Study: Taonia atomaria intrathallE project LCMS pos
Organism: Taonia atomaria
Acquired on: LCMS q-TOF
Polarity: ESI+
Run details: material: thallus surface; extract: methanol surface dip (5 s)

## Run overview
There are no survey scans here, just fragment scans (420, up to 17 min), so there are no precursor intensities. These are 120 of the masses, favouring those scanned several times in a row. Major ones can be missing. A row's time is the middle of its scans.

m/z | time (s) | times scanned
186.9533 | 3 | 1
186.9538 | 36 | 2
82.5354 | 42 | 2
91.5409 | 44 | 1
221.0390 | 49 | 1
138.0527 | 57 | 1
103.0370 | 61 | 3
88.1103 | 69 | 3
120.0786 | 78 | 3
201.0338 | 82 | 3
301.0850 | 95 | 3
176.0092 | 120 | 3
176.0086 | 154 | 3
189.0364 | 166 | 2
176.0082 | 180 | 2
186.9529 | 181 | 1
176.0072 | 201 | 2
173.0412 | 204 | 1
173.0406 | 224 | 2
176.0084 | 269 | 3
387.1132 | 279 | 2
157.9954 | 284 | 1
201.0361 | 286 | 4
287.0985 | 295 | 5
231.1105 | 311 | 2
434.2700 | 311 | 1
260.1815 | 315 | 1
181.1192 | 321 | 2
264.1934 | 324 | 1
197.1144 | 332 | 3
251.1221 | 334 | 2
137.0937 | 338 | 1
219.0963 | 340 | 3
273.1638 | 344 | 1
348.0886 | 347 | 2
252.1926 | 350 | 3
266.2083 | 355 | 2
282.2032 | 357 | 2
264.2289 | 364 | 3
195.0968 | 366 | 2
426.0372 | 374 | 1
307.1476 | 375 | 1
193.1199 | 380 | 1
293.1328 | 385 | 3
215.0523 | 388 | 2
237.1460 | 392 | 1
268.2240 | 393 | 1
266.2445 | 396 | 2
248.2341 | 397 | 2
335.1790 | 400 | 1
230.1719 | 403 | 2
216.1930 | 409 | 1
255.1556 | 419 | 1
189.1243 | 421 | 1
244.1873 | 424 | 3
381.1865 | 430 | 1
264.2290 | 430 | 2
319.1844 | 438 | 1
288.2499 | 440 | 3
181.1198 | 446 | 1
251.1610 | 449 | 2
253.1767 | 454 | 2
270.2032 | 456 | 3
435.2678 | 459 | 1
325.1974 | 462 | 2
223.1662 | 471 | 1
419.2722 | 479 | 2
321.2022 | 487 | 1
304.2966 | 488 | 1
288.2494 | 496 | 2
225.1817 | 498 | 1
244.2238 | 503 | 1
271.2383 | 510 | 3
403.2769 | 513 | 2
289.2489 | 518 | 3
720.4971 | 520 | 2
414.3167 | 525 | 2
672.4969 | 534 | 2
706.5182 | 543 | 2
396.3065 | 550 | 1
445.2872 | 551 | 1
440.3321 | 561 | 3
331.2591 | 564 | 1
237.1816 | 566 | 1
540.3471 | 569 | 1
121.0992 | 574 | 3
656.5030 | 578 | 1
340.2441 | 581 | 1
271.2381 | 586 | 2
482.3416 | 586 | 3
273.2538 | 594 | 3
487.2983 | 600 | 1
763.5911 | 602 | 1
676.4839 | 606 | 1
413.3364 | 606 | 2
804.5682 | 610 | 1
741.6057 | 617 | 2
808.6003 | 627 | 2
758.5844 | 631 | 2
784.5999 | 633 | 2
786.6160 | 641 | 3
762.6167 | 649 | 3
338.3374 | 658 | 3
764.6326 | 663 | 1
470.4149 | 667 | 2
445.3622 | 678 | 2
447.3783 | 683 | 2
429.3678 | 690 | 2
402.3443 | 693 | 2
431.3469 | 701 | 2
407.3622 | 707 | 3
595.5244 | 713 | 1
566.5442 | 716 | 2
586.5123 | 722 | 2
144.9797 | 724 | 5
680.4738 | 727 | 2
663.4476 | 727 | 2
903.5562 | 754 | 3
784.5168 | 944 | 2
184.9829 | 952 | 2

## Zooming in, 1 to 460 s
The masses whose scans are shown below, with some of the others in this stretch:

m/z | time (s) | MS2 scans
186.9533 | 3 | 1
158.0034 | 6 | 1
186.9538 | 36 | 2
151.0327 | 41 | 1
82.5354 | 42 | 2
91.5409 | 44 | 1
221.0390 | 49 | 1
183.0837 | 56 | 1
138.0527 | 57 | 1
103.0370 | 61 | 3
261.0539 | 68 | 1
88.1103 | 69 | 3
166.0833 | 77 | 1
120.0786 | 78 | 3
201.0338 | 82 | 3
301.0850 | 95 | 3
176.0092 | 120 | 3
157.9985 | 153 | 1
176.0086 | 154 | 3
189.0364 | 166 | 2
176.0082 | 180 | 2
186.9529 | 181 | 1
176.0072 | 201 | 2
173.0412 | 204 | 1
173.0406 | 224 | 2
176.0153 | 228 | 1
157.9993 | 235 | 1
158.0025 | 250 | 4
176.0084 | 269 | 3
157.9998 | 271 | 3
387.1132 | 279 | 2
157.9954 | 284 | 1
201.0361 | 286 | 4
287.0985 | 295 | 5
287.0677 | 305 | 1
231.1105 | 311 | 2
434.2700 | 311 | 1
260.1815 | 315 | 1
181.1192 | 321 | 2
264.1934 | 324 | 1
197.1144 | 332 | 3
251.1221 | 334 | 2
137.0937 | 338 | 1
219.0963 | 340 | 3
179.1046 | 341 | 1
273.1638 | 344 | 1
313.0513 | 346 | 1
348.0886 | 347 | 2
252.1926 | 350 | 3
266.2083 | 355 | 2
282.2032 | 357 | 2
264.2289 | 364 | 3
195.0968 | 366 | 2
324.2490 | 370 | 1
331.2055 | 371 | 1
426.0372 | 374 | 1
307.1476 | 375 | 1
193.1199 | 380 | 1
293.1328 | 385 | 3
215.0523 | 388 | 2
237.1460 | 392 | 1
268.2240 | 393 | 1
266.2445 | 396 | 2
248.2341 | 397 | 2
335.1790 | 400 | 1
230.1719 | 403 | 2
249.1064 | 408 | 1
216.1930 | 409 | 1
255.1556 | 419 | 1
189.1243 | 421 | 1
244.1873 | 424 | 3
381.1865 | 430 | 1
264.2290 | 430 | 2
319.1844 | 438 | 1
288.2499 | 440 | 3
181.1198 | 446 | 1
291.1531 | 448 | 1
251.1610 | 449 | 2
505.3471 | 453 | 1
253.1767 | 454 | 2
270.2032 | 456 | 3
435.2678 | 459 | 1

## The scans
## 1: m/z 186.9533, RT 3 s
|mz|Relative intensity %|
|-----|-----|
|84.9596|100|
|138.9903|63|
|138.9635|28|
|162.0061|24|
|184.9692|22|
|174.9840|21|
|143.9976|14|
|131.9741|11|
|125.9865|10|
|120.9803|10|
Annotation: Reads as calcium adduct ion (CaC8H3OS+).

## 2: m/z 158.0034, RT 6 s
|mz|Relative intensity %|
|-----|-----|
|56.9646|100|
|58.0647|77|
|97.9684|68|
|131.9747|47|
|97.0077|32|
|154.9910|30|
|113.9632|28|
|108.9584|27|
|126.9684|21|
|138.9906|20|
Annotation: Reads as iron adduct ion (FeC5H10O2+).

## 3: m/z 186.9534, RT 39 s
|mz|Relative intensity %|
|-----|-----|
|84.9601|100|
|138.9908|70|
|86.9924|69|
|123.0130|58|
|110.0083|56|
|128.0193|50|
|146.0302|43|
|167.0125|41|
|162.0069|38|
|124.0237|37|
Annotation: Reads as calcium adduct ion (CaC8H3OS+). This scan alone may not settle the call.

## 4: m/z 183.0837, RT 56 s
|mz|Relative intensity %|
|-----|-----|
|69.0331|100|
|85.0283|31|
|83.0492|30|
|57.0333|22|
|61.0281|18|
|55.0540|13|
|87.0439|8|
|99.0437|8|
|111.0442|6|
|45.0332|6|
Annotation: Tentatively Mannitol, OCC(O)C(O)C(O)C(O)CO or a related isomer (C6H14O6, [M+H]+). Class: Organooxygen compounds.
Fragment ions: m/z 45.0332 C2H5O+ (C4H10O5 lost); m/z 55.0540 C4H7+; m/z 57.0333 C3H5O+; m/z 61.0281 C2H5O2+ (C4H10O4 lost); m/z 69.0331 C4H5O+; m/z 83.0492 C5H7O+; m/z 85.0283 C4H5O2+; m/z 87.0439 C4H7O2+; m/z 99.0437 C5H7O2+; m/z 111.0442 C6H7O2+

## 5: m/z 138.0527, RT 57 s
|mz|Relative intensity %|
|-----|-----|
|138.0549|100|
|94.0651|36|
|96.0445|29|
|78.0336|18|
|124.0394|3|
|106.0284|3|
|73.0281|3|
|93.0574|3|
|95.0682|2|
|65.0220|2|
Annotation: The ion is C7H8NO2+. Class: Pyridines and derivatives.
Fragment ions: m/z 73.0281 C3H5O2+ (C4H3N lost); m/z 78.0336 C5H4N+ (C2H4O2 lost); m/z 94.0651 C6H8N+ (CO2 lost); m/z 96.0445 C5H6NO+ (C2H2O lost); m/z 106.0284 C6H4NO+ (CH4O lost); m/z 124.0394 C6H6NO2+ (CH2 lost); m/z 138.0549 C7H8NO2+ (precursor)

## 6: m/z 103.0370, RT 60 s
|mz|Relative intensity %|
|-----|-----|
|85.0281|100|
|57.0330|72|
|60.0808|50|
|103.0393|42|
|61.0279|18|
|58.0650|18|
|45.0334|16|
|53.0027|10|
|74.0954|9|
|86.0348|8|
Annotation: The ion is C4H7O3+.
Fragment ions: m/z 45.0334 C2H5O+ (C2H2O2 lost); m/z 53.0027 C3HO+; m/z 57.0330 C3H5O+ (CH2O2 lost); m/z 61.0279 C2H5O2+ (C2H2O lost); m/z 85.0281 C4H5O2+ (H2O lost); m/z 103.0393 C4H7O3+ (precursor)

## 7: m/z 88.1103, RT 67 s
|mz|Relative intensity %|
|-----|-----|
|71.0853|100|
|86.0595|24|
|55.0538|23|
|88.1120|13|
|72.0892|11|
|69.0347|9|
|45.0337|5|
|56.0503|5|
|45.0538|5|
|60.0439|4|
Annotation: The ion is C5H14N+. Class: Organonitrogen compounds.
Fragment ions: m/z 71.0853 C5H11+ (NH3 lost); m/z 88.1120 C5H14N+ (precursor)

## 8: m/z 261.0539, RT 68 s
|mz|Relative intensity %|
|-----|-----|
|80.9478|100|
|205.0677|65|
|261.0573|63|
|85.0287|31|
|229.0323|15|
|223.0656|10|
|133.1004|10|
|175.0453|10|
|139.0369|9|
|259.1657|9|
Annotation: Ion formula probably C8H14NaO8+. This scan alone may not settle the call.
Structure candidates for C8H14O8 [M+Na]+, most likely first: COC1(C(=O)O)OC(CO)C(O)C(O)C1O 17%; 3-Deoxy-manno-oct-2-ulosonic acid, O=C(O)C1(O)CC(O)C(O)C(C(O)CO)O1 4%; none of these 79%
Fragment ions: m/z 85.0287 C4H5O2+ (C4H9NaO6 lost); m/z 139.0369 C5H8NaO3+ (C3H6O5 lost); m/z 205.0677 C6H14NaO6+ (C2O2 lost); m/z 229.0323 C7H10NaO7+ (CH4O lost); m/z 261.0573 C8H14NaO8+ (precursor)

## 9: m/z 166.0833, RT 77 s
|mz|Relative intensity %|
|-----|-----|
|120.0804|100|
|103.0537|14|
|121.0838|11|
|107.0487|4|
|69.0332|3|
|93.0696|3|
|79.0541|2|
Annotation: Likely formula C9H11NO2 ([M+H]+, ion C9H12NO2+).
Structure candidates for C9H11NO2 [M+H]+, most likely first: Phenylalanine, NC(Cc1ccccc1)C(=O)O 29%; none of these 71%
Fragment ions: m/z 103.0537 C8H7+ (CH5NO2 lost); m/z 107.0487 C7H7O+ (C2H5NO lost); m/z 120.0804 C8H10N+ (CH2O2 lost)

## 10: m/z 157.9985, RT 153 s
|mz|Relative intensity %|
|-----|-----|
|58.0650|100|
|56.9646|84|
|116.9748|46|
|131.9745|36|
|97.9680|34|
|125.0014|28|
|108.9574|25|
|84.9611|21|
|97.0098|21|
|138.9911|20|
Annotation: Reads as calcium adduct ion (CaC4H5N3Na+).

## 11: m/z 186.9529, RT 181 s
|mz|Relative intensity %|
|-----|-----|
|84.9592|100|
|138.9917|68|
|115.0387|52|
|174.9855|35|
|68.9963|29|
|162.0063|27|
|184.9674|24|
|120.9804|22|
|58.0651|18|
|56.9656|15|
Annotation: Reads as calcium adduct ion (CaC8H3OS+). This scan alone may not settle the call.

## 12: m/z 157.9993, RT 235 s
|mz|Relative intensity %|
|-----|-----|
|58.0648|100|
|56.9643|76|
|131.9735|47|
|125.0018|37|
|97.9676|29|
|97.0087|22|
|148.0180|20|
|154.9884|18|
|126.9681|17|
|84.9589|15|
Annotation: Reads as calcium adduct ion (CaC4H5N3Na+).

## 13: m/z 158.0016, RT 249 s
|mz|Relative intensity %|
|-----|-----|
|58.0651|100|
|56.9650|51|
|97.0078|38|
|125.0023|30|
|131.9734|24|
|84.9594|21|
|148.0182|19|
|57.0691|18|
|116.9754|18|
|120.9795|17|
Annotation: Reads as calcium adduct ion (CaC6H7ONa+).

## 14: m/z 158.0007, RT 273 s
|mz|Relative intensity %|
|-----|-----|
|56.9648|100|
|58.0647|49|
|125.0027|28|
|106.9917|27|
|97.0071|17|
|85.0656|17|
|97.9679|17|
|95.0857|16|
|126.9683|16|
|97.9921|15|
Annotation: Reads as calcium adduct ion (CaC6H7ONa+).

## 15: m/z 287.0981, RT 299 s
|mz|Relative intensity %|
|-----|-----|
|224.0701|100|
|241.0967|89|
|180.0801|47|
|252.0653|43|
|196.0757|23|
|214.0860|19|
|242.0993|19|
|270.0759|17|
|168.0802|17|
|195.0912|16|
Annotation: Likely formula C15H14N2O4 ([M+H]+, ion C15H15N2O4+).
Fragment ions: m/z 168.0802 C12H10N+ (C3H5NO4 lost); m/z 180.0801 C13H10N+ (C2H5NO4 lost); m/z 195.0912 C13H11N2+ (C2H4O4 lost); m/z 196.0757 C13H10NO+ (C2H5NO3 lost); m/z 214.0860 C13H12NO2+ (C2H3NO2 lost); m/z 224.0701 C14H10NO2+ (CH5NO2 lost); m/z 241.0967 C14H13N2O2+ (CH2O2 lost); m/z 252.0653 C15H10NO3+ (H2O + NH3 lost); m/z 270.0759 C15H12NO4+ (NH3 lost)

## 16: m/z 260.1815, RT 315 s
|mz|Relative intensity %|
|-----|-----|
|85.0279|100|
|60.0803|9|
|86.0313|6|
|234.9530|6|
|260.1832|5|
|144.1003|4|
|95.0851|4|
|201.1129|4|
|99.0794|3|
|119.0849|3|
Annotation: Ion formula probably C13H26NO4+.
Fragment ions: m/z 60.0803 C3H10N+; m/z 85.0279 C4H5O2+ (C9H21NO2 lost); m/z 260.1832 C13H26NO4+ (precursor)

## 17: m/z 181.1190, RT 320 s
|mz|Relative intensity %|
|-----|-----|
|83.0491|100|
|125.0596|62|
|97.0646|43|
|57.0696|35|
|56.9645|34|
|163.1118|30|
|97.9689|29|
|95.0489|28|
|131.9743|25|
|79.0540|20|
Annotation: Likely formula C11H16O2 ([M+H]+, ion C11H17O2+).
Fragment ions: m/z 57.0696 C4H9+ (C7H8O2 lost); m/z 79.0540 C6H7+ (C5H10O2 lost); m/z 83.0491 C5H7O+ (C6H10O lost); m/z 95.0489 C6H7O+ (C5H10O lost); m/z 97.0646 C6H9O+ (C5H8O lost); m/z 125.0596 C7H9O2+ (C4H8 lost); m/z 163.1118 C11H15O+ (H2O lost)

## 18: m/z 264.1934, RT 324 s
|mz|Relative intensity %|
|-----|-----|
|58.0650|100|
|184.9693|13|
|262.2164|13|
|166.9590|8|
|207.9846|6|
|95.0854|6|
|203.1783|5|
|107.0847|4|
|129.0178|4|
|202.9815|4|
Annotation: Ion formula probably C16H26NO2+.
Fragment ions: m/z 58.0650 C3H8N+; m/z 95.0854 C7H11+ (C9H15NO2 lost); m/z 107.0847 C8H11+ (C8H15NO2 lost)

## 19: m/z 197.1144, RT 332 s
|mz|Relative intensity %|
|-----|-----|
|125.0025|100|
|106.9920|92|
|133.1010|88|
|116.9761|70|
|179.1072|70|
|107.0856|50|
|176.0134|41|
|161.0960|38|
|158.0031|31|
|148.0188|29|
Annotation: Likely formula C11H16O3 ([M+H]+, ion C11H17O3+). Much of the strong signal is not assigned to this ion.

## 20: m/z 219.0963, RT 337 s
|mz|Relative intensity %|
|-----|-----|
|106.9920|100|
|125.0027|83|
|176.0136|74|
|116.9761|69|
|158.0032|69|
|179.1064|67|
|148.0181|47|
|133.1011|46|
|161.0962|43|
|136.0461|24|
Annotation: Ion formula probably C11H16NaO3+. Another ion of the same compound would help confirm this. Much of the strong signal is not assigned to this ion.

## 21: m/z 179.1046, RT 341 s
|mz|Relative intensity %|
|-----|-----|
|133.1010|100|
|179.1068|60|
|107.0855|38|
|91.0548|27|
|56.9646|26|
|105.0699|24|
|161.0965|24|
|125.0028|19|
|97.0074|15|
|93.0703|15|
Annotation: Ion formula probably C11H15O2+.
Structure candidates for C11H14O2 [M+H]+, most likely first: CC12CCC(=O)C=C1CCCC2=O 23%; C=C1CC2(CC3CCC2C3)OC1=O 6%; none of these 71%
Fragment ions: m/z 91.0548 C7H7+ (C4H8O2 lost); m/z 93.0703 C7H9+ (C4H6O2 lost); m/z 105.0699 C8H9+ (C3H6O2 lost); m/z 107.0855 C8H11+ (C3H4O2 lost); m/z 133.1010 C10H13+ (CH2O2 lost); m/z 161.0965 C11H13O+ (H2O lost); m/z 179.1068 C11H15O2+ (precursor)

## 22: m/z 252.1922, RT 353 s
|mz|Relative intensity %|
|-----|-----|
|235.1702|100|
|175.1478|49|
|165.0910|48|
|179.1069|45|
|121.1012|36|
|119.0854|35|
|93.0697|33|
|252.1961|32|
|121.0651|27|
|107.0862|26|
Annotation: Ion formula probably C15H26NO2+. This spectrum alone may not be enough to confirm it.
Fragment ions: m/z 93.0697 C7H9+ (C8H17NO2 lost); m/z 107.0862 C8H11+ (C7H15NO2 lost); m/z 119.0854 C9H11+ (C6H15NO2 lost); m/z 121.0651 C8H9O+ (C7H17NO lost); m/z 165.0910 C10H13O2+ (C5H13N lost); m/z 175.1478 C13H19+ (C2H7NO2 lost); m/z 179.1069 C11H15O2+ (C4H11N lost); m/z 235.1702 C15H23O2+ (NH3 lost); m/z 252.1961 C15H26NO2+ (precursor)

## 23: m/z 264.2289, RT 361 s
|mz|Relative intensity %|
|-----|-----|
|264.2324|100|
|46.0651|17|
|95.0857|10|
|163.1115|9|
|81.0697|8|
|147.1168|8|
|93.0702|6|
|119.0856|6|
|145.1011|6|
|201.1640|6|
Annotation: Ion formula probably C17H30NO+.
Fragment ions: m/z 46.0651 C2H8N+; m/z 81.0697 C6H9+ (C11H21NO lost); m/z 93.0702 C7H9+ (C10H21NO lost); m/z 95.0857 C7H11+ (C10H19NO lost); m/z 119.0856 C9H11+ (C8H19NO lost); m/z 145.1011 C11H13+; m/z 147.1168 C11H15+ (C6H15NO lost); m/z 163.1115 C11H15O+ (C6H15N lost); m/z 201.1640 C15H21+; m/z 264.2324 C17H30NO+ (precursor)

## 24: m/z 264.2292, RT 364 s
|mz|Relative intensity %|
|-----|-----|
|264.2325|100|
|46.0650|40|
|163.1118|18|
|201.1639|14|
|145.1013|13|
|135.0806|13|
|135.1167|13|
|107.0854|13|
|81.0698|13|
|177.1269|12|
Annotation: Ion formula probably C17H30NO+.
Fragment ions: m/z 46.0650 C2H8N+; m/z 81.0698 C6H9+ (C11H21NO lost); m/z 107.0854 C8H11+ (C9H19NO lost); m/z 135.0806 C9H11O+ (C8H19N lost); m/z 135.1167 C10H15+ (C7H15NO lost); m/z 145.1013 C11H13+; m/z 163.1118 C11H15O+ (C6H15N lost); m/z 177.1269 C12H17O+ (C5H13N lost); m/z 201.1639 C15H21+; m/z 264.2325 C17H30NO+ (precursor)

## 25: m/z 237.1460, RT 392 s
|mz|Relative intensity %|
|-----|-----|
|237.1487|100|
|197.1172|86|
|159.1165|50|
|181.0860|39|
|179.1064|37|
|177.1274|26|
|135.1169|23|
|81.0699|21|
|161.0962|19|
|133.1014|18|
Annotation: Likely formula C14H20O3 ([M+H]+, ion C14H21O3+).
Fragment ions: m/z 81.0699 C6H9+ (C8H12O3 lost); m/z 133.1014 C10H13+ (C4H8O3 lost); m/z 135.1169 C10H15+ (C4H6O3 lost); m/z 159.1165 C12H15+ (C2H6O3 lost); m/z 161.0962 C11H13O+ (C3H8O2 lost); m/z 177.1274 C12H17O+ (C2H4O2 lost); m/z 179.1064 C11H15O2+ (C3H6O lost); m/z 181.0860 C10H13O3+ (C4H8 lost); m/z 197.1172 C11H17O3+ (C3H4 lost); m/z 237.1487 C14H21O3+ (precursor)

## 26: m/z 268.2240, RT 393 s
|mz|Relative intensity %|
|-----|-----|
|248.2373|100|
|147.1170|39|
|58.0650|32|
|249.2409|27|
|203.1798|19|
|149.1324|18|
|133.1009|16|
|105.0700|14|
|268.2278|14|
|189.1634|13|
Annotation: Ion formula probably C14H31NNaO2+. Another ion of the same compound would help confirm this. Much of the strong signal is not assigned to this ion.

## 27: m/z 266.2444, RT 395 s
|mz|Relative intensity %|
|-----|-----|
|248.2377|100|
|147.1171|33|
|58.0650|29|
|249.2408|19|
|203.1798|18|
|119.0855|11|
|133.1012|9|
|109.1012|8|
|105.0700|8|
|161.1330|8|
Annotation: The ion is C17H32NO+.
Fragment ions: m/z 58.0650 C3H8N+; m/z 105.0700 C8H9+; m/z 109.1012 C8H13+ (C9H19NO lost); m/z 119.0855 C9H11+; m/z 133.1012 C10H13+; m/z 203.1798 C15H23+; m/z 248.2377 C17H30N+ (H2O lost)

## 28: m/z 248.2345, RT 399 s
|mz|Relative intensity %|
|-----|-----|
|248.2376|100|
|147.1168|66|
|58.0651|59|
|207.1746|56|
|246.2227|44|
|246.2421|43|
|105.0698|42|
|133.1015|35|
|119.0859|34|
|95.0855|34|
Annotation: Ion formula probably C17H30N+.
Fragment ions: m/z 58.0651 C3H8N+ (C14H22 lost); m/z 95.0855 C7H11+ (C10H19N lost); m/z 105.0698 C8H9+ (C9H21N lost); m/z 119.0859 C9H11+ (C8H19N lost); m/z 133.1015 C10H13+ (C7H17N lost); m/z 147.1168 C11H15+ (C6H15N lost); m/z 248.2376 C17H30N+ (precursor)

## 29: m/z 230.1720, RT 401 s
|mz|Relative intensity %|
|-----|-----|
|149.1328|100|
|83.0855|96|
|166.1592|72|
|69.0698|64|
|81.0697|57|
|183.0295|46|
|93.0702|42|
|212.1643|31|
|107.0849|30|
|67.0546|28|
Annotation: Ion formula probably C12H24NO3+.
Fragment ions: m/z 67.0546 C5H7+ (C7H17NO3 lost); m/z 69.0698 C5H9+ (C7H15NO3 lost); m/z 81.0697 C6H9+ (C6H15NO3 lost); m/z 83.0855 C6H11+ (C6H13NO3 lost); m/z 93.0702 C7H9+; m/z 107.0849 C8H11+; m/z 149.1328 C11H17+; m/z 166.1592 C11H20N+ (CH2O2 + H2O lost); m/z 212.1643 C12H22NO2+ (H2O lost)

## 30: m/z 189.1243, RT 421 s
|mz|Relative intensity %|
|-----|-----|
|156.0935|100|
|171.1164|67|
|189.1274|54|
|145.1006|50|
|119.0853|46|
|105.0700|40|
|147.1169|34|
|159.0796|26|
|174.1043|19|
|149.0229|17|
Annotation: The ion is C13H17O+.
Fragment ions: m/z 105.0700 C8H9+ (C5H8O lost); m/z 119.0853 C9H11+ (C4H6O lost); m/z 145.1006 C11H13+ (C2H4O lost); m/z 147.1169 C11H15+ (C2H2O lost); m/z 156.0935 C12H12+•; m/z 159.0796 C11H11O+ (C2H6 lost); m/z 171.1164 C13H15+ (H2O lost); m/z 174.1043 C12H14O+•; m/z 189.1274 C13H17O+ (precursor)

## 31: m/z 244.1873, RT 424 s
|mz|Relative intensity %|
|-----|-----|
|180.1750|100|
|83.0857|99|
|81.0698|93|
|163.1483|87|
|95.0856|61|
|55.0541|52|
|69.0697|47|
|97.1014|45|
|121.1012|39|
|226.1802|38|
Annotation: Likely formula C13H25NO3 ([M+H]+, ion C13H26NO3+). Class: Fatty Acyls.
Structure candidates for C13H25NO3 [M+H]+, most likely first: 13-amino-13-oxotridecanoic acid, NC(=O)CCCCCCCCCCCC(=O)O (in silico) 19%; none of these 81%
Fragment ions: m/z 55.0541 C4H7+ (C9H19NO3 lost); m/z 69.0697 C5H9+ (C8H17NO3 lost); m/z 81.0698 C6H9+ (C7H17NO3 lost); m/z 83.0857 C6H11+ (C7H15NO3 lost); m/z 95.0856 C7H11+ (C6H15NO3 lost); m/z 97.1014 C7H13+ (C6H13NO3 lost); m/z 163.1483 C12H19+; m/z 180.1750 C12H22N+ (CH2O2 + H2O lost); m/z 226.1802 C13H24NO2+ (H2O lost)

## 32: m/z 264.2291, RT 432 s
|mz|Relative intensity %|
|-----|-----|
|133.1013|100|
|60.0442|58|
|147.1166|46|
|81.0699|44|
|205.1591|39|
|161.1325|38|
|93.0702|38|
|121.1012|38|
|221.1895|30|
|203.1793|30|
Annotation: Ion formula probably C17H30NO+.
Fragment ions: m/z 60.0442 C2H6NO+; m/z 81.0699 C6H9+ (C11H21NO lost); m/z 93.0702 C7H9+ (C10H21NO lost); m/z 133.1013 C10H13+ (C7H17NO lost); m/z 147.1166 C11H15+ (C6H15NO lost); m/z 161.1325 C12H17+ (C5H13NO lost); m/z 203.1793 C15H23+ (C2H7NO lost); m/z 205.1591 C14H21O+ (C3H9N lost); m/z 221.1895 C15H25O+ (C2H5N lost)

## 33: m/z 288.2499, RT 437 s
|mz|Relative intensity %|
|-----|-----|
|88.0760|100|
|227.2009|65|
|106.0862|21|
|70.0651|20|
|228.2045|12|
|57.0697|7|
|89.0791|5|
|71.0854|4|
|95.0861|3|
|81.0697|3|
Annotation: Tentatively Lauryl diethanolamide, CCCCCCCCCCCC(=O)N(CCO)CCO or a related isomer (C16H33NO3, [M+H]+). Class: Fatty Acyls.
Fragment ions: m/z 57.0697 C4H9+; m/z 70.0651 C4H8N+; m/z 88.0760 C4H10NO+; m/z 106.0862 C4H12NO2+ (C12H22O lost); m/z 227.2009 C14H27O2+ (C2H7NO lost)

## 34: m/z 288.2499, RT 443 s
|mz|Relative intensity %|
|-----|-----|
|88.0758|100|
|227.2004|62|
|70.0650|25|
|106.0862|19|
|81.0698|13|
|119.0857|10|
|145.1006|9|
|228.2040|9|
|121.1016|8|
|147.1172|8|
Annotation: Tentatively Lauryl diethanolamide, CCCCCCCCCCCC(=O)N(CCO)CCO or a related isomer (C16H33NO3, [M+H]+).
Structure candidates for C16H33NO3 [M+H]+, most likely first: Lauryl diethanolamide, CCCCCCCCCCCC(=O)N(CCO)CCO 22%; none of these 78%
Fragment ions: m/z 70.0650 C4H8N+; m/z 81.0698 C6H9+; m/z 88.0758 C4H10NO+; m/z 106.0862 C4H12NO2+ (C12H22O lost); m/z 119.0857 C9H11+; m/z 145.1006 C11H13+; m/z 147.1172 C11H15+; m/z 227.2004 C14H27O2+ (C2H7NO lost)

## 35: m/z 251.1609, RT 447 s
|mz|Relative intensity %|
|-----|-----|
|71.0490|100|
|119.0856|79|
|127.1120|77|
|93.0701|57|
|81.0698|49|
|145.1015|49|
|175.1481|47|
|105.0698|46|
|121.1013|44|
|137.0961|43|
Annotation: Ion formula probably C15H23O3+.
Fragment ions: m/z 71.0490 C4H7O+ (C11H16O2 lost); m/z 81.0698 C6H9+ (C9H14O3 lost); m/z 93.0701 C7H9+ (C8H14O3 lost); m/z 105.0698 C8H9+ (C7H14O3 lost); m/z 119.0856 C9H11+ (C6H12O3 lost); m/z 127.1120 C8H15O+ (C7H8O2 lost); m/z 137.0961 C9H13O+ (C6H10O2 lost); m/z 145.1015 C11H13+ (C4H10O3 lost); m/z 175.1481 C13H19+ (C2H4O3 lost)

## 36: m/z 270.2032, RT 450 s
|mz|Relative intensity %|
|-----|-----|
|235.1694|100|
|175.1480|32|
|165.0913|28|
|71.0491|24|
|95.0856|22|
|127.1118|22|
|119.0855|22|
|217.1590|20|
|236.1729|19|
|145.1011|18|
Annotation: Ion formula probably C15H28NO3+. Another ion of the same compound would help confirm this.
Fragment ions: m/z 71.0491 C4H7O+ (C11H21NO2 lost); m/z 95.0856 C7H11+ (C8H17NO3 lost); m/z 119.0855 C9H11+; m/z 127.1118 C8H15O+ (C7H13NO2 lost); m/z 145.1011 C11H13+; m/z 175.1480 C13H19+; m/z 217.1590 C15H21O+ (2 H2O + NH3 lost); m/z 235.1694 C15H23O2+ (H2O + NH3 lost)

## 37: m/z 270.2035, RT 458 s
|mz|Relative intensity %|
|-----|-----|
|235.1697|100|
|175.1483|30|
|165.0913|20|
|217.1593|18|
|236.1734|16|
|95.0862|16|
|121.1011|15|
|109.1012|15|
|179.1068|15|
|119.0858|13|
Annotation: Ion formula probably C15H28NO3+. Another ion of the same compound would help confirm this.
Fragment ions: m/z 95.0862 C7H11+ (C8H17NO3 lost); m/z 109.1012 C8H13+ (C7H15NO3 lost); m/z 119.0858 C9H11+; m/z 175.1483 C13H19+; m/z 217.1593 C15H21O+ (2 H2O + NH3 lost); m/z 235.1697 C15H23O2+ (H2O + NH3 lost)

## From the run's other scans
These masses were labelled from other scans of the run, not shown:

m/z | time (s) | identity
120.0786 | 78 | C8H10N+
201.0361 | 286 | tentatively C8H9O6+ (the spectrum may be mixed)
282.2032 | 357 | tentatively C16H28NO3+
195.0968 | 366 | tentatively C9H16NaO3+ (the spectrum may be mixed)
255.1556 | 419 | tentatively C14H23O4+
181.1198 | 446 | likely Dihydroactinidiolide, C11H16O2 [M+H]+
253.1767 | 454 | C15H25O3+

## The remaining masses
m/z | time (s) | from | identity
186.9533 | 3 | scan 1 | probably a calcium adduct ion
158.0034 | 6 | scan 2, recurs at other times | probably an iron adduct ion (perhaps background, or a peak's tail)
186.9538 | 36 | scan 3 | probably a calcium adduct ion
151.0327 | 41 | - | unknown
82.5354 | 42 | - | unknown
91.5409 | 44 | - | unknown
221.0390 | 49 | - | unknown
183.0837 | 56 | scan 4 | tentatively Mannitol or an isomer, C6H14O6 [M+H]+
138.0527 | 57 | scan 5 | C7H8NO2+
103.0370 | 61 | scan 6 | C4H7O3+
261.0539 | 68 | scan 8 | tentatively C8H14NaO8+
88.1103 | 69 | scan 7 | C5H14N+
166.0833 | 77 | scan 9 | probably C9H11NO2 [M+H]+
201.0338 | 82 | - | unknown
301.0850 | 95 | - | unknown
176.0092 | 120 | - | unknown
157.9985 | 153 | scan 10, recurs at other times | probably a calcium adduct ion (perhaps background, or a peak's tail)
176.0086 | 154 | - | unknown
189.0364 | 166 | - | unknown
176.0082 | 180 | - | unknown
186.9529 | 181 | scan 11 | probably a calcium adduct ion
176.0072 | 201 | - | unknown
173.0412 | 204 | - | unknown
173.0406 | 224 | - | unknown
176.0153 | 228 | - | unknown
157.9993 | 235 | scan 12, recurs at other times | probably a calcium adduct ion (perhaps background, or a peak's tail)
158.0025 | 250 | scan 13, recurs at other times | probably a calcium adduct ion (perhaps background, or a peak's tail)
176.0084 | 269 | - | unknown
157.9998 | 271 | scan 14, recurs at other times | probably a calcium adduct ion (perhaps background, or a peak's tail)
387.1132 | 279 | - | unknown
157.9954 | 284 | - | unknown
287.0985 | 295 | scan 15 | probably C15H14N2O4 [M+H]+
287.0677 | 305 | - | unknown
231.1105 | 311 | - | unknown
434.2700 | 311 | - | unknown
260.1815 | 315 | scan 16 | tentatively C13H26NO4+
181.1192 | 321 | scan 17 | probably C11H16O2 [M+H]+
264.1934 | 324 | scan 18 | tentatively C16H26NO2+
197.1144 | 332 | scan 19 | probably C11H16O3 [M+H]+ (the spectrum may be mixed)
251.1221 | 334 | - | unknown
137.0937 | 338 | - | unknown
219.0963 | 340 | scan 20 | tentatively C11H16NaO3+ (the spectrum may be mixed)
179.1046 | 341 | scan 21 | tentatively C11H15O2+
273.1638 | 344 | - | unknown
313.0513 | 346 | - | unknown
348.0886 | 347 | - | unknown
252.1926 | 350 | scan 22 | tentatively C15H26NO2+
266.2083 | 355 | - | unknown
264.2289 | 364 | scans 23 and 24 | tentatively C17H30NO+
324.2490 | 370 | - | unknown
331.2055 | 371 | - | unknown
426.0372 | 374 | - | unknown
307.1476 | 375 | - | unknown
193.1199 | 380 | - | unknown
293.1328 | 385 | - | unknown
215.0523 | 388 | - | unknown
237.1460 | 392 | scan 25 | probably C14H20O3 [M+H]+
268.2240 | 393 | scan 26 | tentatively C14H31NNaO2+ (the spectrum may be mixed)
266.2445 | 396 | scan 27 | C17H32NO+
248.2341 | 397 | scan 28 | tentatively C17H30N+
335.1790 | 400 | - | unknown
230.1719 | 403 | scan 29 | tentatively C12H24NO3+
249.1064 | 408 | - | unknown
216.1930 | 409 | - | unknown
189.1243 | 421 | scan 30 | C13H17O+
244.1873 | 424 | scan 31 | probably C13H25NO3 [M+H]+
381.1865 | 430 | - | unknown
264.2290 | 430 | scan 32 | tentatively C17H30NO+
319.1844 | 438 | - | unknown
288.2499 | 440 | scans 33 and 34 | tentatively Lauryl diethanolamide or an isomer, C16H33NO3 [M+H]+, usually a lab contaminant
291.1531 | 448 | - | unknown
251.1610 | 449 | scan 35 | tentatively C15H23O3+
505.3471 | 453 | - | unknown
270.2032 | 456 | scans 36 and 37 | tentatively C15H28NO3+
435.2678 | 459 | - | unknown